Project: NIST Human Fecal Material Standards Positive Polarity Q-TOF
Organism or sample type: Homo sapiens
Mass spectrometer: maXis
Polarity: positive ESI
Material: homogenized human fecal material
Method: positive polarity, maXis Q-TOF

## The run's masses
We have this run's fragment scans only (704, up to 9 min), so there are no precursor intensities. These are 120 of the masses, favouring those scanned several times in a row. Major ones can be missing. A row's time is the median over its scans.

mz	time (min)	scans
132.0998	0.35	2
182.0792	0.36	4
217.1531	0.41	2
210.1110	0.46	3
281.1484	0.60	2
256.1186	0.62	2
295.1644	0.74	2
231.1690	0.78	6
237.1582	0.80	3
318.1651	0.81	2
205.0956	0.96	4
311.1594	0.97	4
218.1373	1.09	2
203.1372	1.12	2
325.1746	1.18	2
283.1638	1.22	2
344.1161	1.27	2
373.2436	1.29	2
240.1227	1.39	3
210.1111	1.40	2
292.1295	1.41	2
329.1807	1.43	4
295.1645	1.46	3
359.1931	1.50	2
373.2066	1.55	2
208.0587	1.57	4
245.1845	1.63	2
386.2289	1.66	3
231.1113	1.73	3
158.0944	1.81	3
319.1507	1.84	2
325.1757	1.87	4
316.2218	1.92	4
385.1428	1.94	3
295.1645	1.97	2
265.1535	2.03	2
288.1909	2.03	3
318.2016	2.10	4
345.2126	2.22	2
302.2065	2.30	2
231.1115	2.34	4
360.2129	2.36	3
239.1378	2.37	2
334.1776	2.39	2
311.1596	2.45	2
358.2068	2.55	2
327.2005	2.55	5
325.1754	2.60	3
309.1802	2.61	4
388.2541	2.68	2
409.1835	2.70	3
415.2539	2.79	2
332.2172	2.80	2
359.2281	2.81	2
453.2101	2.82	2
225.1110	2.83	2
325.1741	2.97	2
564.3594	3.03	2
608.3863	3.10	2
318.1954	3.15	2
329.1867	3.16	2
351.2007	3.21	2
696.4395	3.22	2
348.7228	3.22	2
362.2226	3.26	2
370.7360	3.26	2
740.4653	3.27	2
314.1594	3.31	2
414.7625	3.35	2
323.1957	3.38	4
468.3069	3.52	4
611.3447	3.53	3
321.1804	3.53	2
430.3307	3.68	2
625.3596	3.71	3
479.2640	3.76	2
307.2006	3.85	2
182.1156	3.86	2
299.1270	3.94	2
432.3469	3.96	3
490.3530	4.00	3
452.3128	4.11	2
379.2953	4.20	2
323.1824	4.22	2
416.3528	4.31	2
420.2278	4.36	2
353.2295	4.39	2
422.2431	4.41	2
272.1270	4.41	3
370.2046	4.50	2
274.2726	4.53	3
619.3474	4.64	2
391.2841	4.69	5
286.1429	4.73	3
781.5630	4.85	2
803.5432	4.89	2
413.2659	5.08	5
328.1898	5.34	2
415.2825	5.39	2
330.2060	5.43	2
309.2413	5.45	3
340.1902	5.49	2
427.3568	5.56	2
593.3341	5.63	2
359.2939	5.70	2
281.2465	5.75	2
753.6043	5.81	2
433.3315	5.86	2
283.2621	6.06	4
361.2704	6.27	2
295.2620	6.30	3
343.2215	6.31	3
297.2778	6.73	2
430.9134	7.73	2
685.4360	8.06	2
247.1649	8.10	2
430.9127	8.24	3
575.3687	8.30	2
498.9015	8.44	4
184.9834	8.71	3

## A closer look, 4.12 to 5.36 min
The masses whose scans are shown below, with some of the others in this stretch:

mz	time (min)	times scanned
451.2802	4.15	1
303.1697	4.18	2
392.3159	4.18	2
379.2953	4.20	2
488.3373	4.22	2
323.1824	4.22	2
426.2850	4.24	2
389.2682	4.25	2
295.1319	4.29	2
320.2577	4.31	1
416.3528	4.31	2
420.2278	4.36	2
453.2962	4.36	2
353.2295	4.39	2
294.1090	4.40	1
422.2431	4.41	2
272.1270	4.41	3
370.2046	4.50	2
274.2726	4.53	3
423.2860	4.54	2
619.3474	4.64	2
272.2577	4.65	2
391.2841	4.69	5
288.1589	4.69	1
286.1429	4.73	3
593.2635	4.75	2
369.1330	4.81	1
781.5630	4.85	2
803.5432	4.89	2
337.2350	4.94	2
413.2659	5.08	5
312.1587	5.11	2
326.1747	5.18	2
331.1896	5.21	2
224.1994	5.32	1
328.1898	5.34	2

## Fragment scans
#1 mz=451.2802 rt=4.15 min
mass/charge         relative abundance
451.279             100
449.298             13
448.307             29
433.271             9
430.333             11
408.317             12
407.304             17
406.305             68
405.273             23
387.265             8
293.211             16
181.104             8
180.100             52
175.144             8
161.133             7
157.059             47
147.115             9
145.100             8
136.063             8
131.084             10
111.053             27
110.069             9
Losses from the precursor: CH2O2 to 405.273. Formula: undetermined. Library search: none.

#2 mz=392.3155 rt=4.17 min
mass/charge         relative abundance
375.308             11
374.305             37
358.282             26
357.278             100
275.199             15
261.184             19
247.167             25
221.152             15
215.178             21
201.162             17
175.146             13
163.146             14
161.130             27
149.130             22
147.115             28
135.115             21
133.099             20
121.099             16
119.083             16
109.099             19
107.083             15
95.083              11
Tentatively CC(CCC(=O)O)C1CCC2C3C(O)CC4CC(N)CCC4(C)C3CCC12C or a related isomer (C24H41NO3, [M+H]+). Likely class: Steroids and steroid derivatives.
Assigned peaks: m/z 95.083 C7H11+ | m/z 107.083 C8H11+ | m/z 109.099 C8H13+ | m/z 119.083 C9H11+ | m/z 121.099 C9H13+ | m/z 133.099 C10H13+ | m/z 135.115 C10H15+ | m/z 147.115 C11H15+ | m/z 149.130 C11H17+ | m/z 161.130 C12H17+ | m/z 163.146 C12H19+ | m/z 175.146 C13H19+ | m/z 201.162 C15H21+ | m/z 215.178 C16H23+ | m/z 221.152 C14H21O2+ | m/z 247.167 C16H23O2+ | m/z 261.184 C17H25O2+ | m/z 275.199 C18H27O2+ | m/z 357.278 C24H37O2+ | m/z 374.305 C24H40NO2+
Candidates for C24H41NO3 [M+H]+, with the chance of each: CC(CCC(=O)O)C1CCC2C3C(O)CC4CC(N)CCC4(C)C3CCC12C 0.12 | CC(CCC(=O)O)C1CCC2C3CCC4CC(N)CCC4(C)C3CC(O)C12C 0.08 | none of these 0.80

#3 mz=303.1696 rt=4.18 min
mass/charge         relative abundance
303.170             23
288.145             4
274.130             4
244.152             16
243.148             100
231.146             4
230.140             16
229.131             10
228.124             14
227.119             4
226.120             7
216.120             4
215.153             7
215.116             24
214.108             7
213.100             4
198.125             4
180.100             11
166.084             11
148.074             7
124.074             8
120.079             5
Tentatively CCC1=C(C)C(=O)NC1=Cc1[nH]c(C)c(CCC(=O)O)c1C or a related isomer (C17H22N2O3, [M+H]+). Likely class: Tetrapyrroles and derivatives.
Assigned peaks: m/z 120.079 C8H10N+ | m/z 124.074 C7H10NO+ | m/z 148.074 C9H10NO+ | m/z 166.084 C9H12NO2+ | m/z 180.100 C10H14NO2+ | m/z 213.100 C13H13N2O+ | m/z 215.116 C13H15N2O+ | m/z 215.153 C14H19N2+ | m/z 226.120 C15H16NO+ | m/z 229.131 C14H17N2O+ | m/z 243.148 C15H19N2O+ | m/z 303.170 C17H23N2O3+ precursor
Candidates for C17H22N2O3 [M+H]+, with the chance of each: CCC1=C(C)C(=O)NC1=Cc1[nH]c(C)c(CCC(=O)O)c1C 0.20 | CCC1=C(CC)C(=Cc2[nH]cc(CCC(=O)O)c2C)NC1=O 0.04 | CCC1=C(C)C(=O)NC1=Cc1cc(C)c(CCCC(=O)O)[nH]1 0.03 | none of these 0.73

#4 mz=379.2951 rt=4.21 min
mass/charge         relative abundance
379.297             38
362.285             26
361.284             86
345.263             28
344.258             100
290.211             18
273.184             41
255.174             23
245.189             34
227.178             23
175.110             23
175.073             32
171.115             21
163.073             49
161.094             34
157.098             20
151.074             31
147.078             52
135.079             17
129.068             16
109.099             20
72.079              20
Tentative composition C22H39N2O3+.
Assigned peaks: m/z 72.079 C4H10N+ | m/z 109.099 C8H13+ | m/z 129.068 C10H9+ | m/z 135.079 C9H11O+ | m/z 147.078 C10H11O+ | m/z 151.074 C9H11O2+ | m/z 157.098 C12H13+ | m/z 161.094 C11H13O+ | m/z 163.073 C10H11O2+ | m/z 171.115 C13H15+ | m/z 175.073 C11H11O2+ | m/z 175.110 C12H15O+ | m/z 245.189 C17H25O+ | m/z 290.211 C18H28NO2+ | m/z 344.258 C22H34NO2+ | m/z 361.284 C22H37N2O2+

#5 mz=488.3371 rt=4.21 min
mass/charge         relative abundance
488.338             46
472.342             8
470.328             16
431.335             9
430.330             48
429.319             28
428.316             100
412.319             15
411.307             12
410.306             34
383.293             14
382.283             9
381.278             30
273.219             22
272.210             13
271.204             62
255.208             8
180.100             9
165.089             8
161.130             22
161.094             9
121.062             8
C29H46NO5+; most likely C29H45NO5 as [M+H]+. No structure assigned. Likely class: Steroids and steroid derivatives.
Assigned peaks: m/z 121.062 C8H9O+ | m/z 161.094 C11H13O+ | m/z 161.130 C12H17+ | m/z 165.089 C10H13O2+ | m/z 180.100 C10H14NO2+ | m/z 255.208 C19H27+ | m/z 271.204 C19H27O+ | m/z 273.219 C19H29O+ | m/z 381.278 C26H37O2+ | m/z 383.293 C26H39O2+ | m/z 410.306 C27H40NO2+ | m/z 412.319 C27H42NO2+ | m/z 428.316 C27H42NO3+ | m/z 430.330 C27H44NO3+ | m/z 488.338 C29H46NO5+ precursor

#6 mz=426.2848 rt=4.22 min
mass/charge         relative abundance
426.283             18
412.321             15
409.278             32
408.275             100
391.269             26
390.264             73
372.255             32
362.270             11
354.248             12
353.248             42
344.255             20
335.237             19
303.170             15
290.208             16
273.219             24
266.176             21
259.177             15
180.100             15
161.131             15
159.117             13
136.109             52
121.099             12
C23H40NO6+; most likely C23H39NO6 as [M+H]+. No structure assigned. This scan alone may not settle the call.
Assigned peaks: m/z 121.099 C9H13+ | m/z 136.109 C9H14N+ | m/z 159.117 C12H15+ | m/z 161.131 C12H17+ | m/z 180.100 C10H14NO2+ | m/z 273.219 C19H29O+ | m/z 290.208 C18H28NO2+ | m/z 335.237 C17H35O6+ | m/z 344.255 C22H34NO2+ | m/z 390.264 C23H36NO4+ | m/z 408.275 C23H38NO5+ | m/z 426.283 C23H40NO6+ precursor

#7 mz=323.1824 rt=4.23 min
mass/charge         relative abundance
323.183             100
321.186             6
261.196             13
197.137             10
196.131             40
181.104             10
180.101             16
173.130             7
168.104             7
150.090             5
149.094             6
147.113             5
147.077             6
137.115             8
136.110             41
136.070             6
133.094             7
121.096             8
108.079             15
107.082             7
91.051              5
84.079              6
By mass alone: 133.094 C5H13N2O2+, 84.079 C5H10N+. Formula: undetermined. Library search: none.

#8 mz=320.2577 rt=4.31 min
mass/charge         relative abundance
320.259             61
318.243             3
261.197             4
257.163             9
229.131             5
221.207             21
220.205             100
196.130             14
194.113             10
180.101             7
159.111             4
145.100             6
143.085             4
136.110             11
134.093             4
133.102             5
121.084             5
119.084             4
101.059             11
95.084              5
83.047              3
Tentative formulas, best first: C20H34NO2+ 0.75. If right, neutral C20H33NO2, [M+H]+. Assuming C20H34NO2+: fragments: 220.205 C15H26N+, 196.130 C11H18NO2+, 194.113 C11H16NO2+, 180.101 C10H14NO2+, 145.100 C11H13+, 136.110 C9H14N+, 119.084 C9H11+, 101.059 C5H9O2+, 95.084 C7H11+. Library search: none.

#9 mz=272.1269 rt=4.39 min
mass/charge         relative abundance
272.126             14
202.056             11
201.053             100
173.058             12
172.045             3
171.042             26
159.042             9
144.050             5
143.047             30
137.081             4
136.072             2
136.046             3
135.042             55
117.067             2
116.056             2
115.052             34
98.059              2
Neutral formula C16H17NO3 ([M+H]+); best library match Piperyline, SMILES C1CCN(C(=O)C=CC=Cc2ccc3c(c2)OCO3)C1. (Organoheterocyclic compounds / Benzodioxoles).
Assigned peaks: m/z 98.059 C5H8NO+ | m/z 115.052 C9H7+ | m/z 117.067 C9H9+ | m/z 135.042 C8H7O2+ | m/z 143.047 C10H7O+ | m/z 159.042 C10H7O2+ | m/z 171.042 C11H7O2+ | m/z 173.058 C11H9O2+ | m/z 201.053 C12H9O3+ | m/z 272.126 C16H18NO3+ precursor

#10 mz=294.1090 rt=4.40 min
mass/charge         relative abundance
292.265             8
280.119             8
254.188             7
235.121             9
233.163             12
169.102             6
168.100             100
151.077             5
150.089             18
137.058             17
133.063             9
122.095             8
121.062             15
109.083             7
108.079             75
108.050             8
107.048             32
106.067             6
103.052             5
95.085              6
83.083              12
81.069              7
Comes out with scan 9, and together they fit one molecule, C16H17NO3, as [M+H]+ there and [M+Na]+ here. [M+Na]+ of C16H17NO3, probably Piperyline, O=C(C=CC=Cc1ccc2c(c1)OCO2)N1CCCC1. Likely class: Benzodioxoles. This ion alone may not settle the call.
Assigned peaks: m/z 81.069 C6H9+ | m/z 83.083 C6H11+ | m/z 95.085 C7H11+ | m/z 107.048 C7H7O+ | m/z 122.095 C8H12N+ | m/z 133.063 C9H9O+ | m/z 137.058 C8H9O2+ | m/z 168.100 C9H14NO2+

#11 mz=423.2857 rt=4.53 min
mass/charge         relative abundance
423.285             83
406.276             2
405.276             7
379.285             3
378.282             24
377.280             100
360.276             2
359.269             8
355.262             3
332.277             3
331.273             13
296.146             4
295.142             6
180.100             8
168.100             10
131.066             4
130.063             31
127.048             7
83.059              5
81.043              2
C23H39N2O5+; most likely C23H38N2O5 as [M+H]+. No structure assigned.
Assigned peaks: m/z 83.059 C4H7N2+ | m/z 127.048 C5H7N2O2+ | m/z 130.063 C9H8N+ | m/z 168.100 C9H14NO2+ | m/z 180.100 C10H14NO2+ | m/z 296.146 C15H22NO5+ | m/z 331.273 C21H35N2O+ | m/z 359.269 C22H35N2O2+ | m/z 377.280 C22H37N2O3+ | m/z 423.285 C23H39N2O5+ precursor

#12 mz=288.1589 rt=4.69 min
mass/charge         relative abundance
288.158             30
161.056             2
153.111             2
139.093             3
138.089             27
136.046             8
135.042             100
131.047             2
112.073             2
Piperanine, C17H21NO3, [M+H]+, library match (level 2). SMILES O=C(C=CCCc1ccc2c(c1)OCO2)N1CCCCC1. (Organoheterocyclic compounds / Benzodioxoles).
Assigned peaks: m/z 131.047 C9H7O+ | m/z 135.042 C8H7O2+ methylenedioxybenzyl or methoxybenzoyl | m/z 138.089 C8H12NO+ | m/z 288.158 C17H22NO3+ precursor

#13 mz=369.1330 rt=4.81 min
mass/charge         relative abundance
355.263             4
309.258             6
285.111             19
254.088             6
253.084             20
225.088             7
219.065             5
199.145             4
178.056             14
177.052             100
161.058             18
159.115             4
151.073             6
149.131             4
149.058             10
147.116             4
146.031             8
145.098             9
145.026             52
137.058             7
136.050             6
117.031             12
C21H20O6, [M+H]+: curcumin or an isomer (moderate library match). COc1cc(C=CC(=O)CC(=O)C=Cc2ccc(O)c(OC)c2)ccc1O Could also be COc1cc(C=CC(=O)C=C(O)C=Cc2ccc(O)c(OC)c2)ccc1O. Class: Phenylpropanoids and polyketides / Diarylheptanoids.
Assigned peaks: m/z 117.031 C8H5O+ | m/z 137.058 C8H9O2+ | m/z 145.026 C9H5O2+ | m/z 149.058 C9H9O2+ | m/z 151.073 C9H11O2+ | m/z 161.058 C10H9O2+ | m/z 177.052 C10H9O3+ | m/z 219.065 C12H11O4+ | m/z 225.088 C15H13O2+ | m/z 253.084 C16H13O3+ | m/z 285.111 C17H17O4+

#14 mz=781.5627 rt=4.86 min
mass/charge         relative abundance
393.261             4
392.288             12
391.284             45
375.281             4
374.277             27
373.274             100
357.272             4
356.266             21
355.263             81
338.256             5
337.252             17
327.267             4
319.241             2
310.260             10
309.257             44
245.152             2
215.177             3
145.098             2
Ion formula C48H77O8+; adduct and structure open. Likely class: Steroids and steroid derivatives.
Assigned peaks: m/z 309.257 C23H33+ | m/z 327.267 C23H35O+ | m/z 355.263 C24H35O2+ | m/z 373.274 C24H37O3+ | m/z 391.284 C24H39O4+

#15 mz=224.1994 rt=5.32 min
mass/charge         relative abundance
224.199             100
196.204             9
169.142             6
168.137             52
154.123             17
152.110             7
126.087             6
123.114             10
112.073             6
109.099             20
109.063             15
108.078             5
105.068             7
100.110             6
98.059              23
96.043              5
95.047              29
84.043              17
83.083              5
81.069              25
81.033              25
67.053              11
C14H25NO, [M+H]+: Pellitorine or an isomer (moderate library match). CCCCCC=CC=CC(O)=NCC(C)C The isomer FA 10:2 amide of isobutylamine fits about as well. (Lipids and lipid-like molecules > Fatty Acyls).
Assigned peaks: m/z 81.033 C5H5O+ | m/z 81.069 C6H9+ | m/z 84.043 C4H6NO+ | m/z 95.047 C6H7O+ | m/z 96.043 C5H6NO+ | m/z 98.059 C5H8NO+ | m/z 100.110 C6H14N+ | m/z 105.068 C8H9+ | m/z 109.063 C7H9O+ | m/z 109.099 C8H13+ | m/z 112.073 C6H10NO+ | m/z 154.123 C9H16NO+ | m/z 168.137 C10H18NO+ | m/z 224.199 C14H26NO+ precursor

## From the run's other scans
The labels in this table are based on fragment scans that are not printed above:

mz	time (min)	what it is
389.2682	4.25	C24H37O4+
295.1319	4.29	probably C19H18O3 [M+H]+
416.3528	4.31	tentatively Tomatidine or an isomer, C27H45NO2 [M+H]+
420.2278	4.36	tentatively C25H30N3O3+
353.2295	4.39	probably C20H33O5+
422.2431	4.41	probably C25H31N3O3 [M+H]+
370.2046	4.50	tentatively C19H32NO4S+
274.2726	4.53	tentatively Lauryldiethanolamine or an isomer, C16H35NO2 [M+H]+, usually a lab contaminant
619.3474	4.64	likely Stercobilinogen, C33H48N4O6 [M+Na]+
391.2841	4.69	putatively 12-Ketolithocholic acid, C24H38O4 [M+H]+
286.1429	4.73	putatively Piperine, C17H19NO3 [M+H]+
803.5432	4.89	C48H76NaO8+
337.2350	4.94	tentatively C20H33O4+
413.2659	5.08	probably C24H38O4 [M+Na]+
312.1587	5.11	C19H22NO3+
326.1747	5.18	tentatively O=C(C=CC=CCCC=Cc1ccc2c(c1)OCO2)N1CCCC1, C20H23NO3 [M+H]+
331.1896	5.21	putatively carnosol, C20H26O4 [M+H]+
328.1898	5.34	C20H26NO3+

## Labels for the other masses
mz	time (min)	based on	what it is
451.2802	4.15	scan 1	not assigned
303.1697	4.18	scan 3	tentatively CCC1=C(C)C(=O)NC1=Cc1[nH]c(C)c(CCC(=O)O)c1C or an isomer, C17H22N2O3 [M+H]+
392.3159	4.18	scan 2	tentatively CC(CCC(=O)O)C1CCC2C3C(O)CC4CC(N)CCC4(C)C3CCC12C or an isomer, C24H41NO3 [M+H]+
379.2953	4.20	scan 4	tentatively C22H39N2O3+
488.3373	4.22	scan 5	probably C29H45NO5 [M+H]+
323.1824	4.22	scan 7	not assigned
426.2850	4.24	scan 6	probably C23H39NO6 [M+H]+
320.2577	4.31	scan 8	not assigned
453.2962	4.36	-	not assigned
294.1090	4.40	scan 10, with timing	probably [M+Na]+ of the molecule that gives 272.1270 (putatively Piperyline)
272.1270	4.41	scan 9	putatively Piperyline, C16H17NO3 [M+H]+
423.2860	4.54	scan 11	probably C23H38N2O5 [M+H]+
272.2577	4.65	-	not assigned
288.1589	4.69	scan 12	putatively Piperanine, C17H21NO3 [M+H]+
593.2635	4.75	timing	probably [2M+Na]+ of the molecule that gives 286.1429 (putatively Piperine)
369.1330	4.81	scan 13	tentatively curcumin or an isomer, C21H20O6 [M+H]+
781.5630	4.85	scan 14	C48H77O8+
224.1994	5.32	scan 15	tentatively Pellitorine or an isomer, C14H25NO [M+H]+

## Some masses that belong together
- At 4.41 min, 2 masses probably come from one molecule, putatively Piperyline (C16H17NO3): 272.1270 [M+H]+ and 294.1090 [M+Na]+.
- At 4.73 min, 2 masses probably come from one molecule, putatively Piperine (C17H19NO3): 286.1429 [M+H]+ and 593.2635 [2M+Na]+.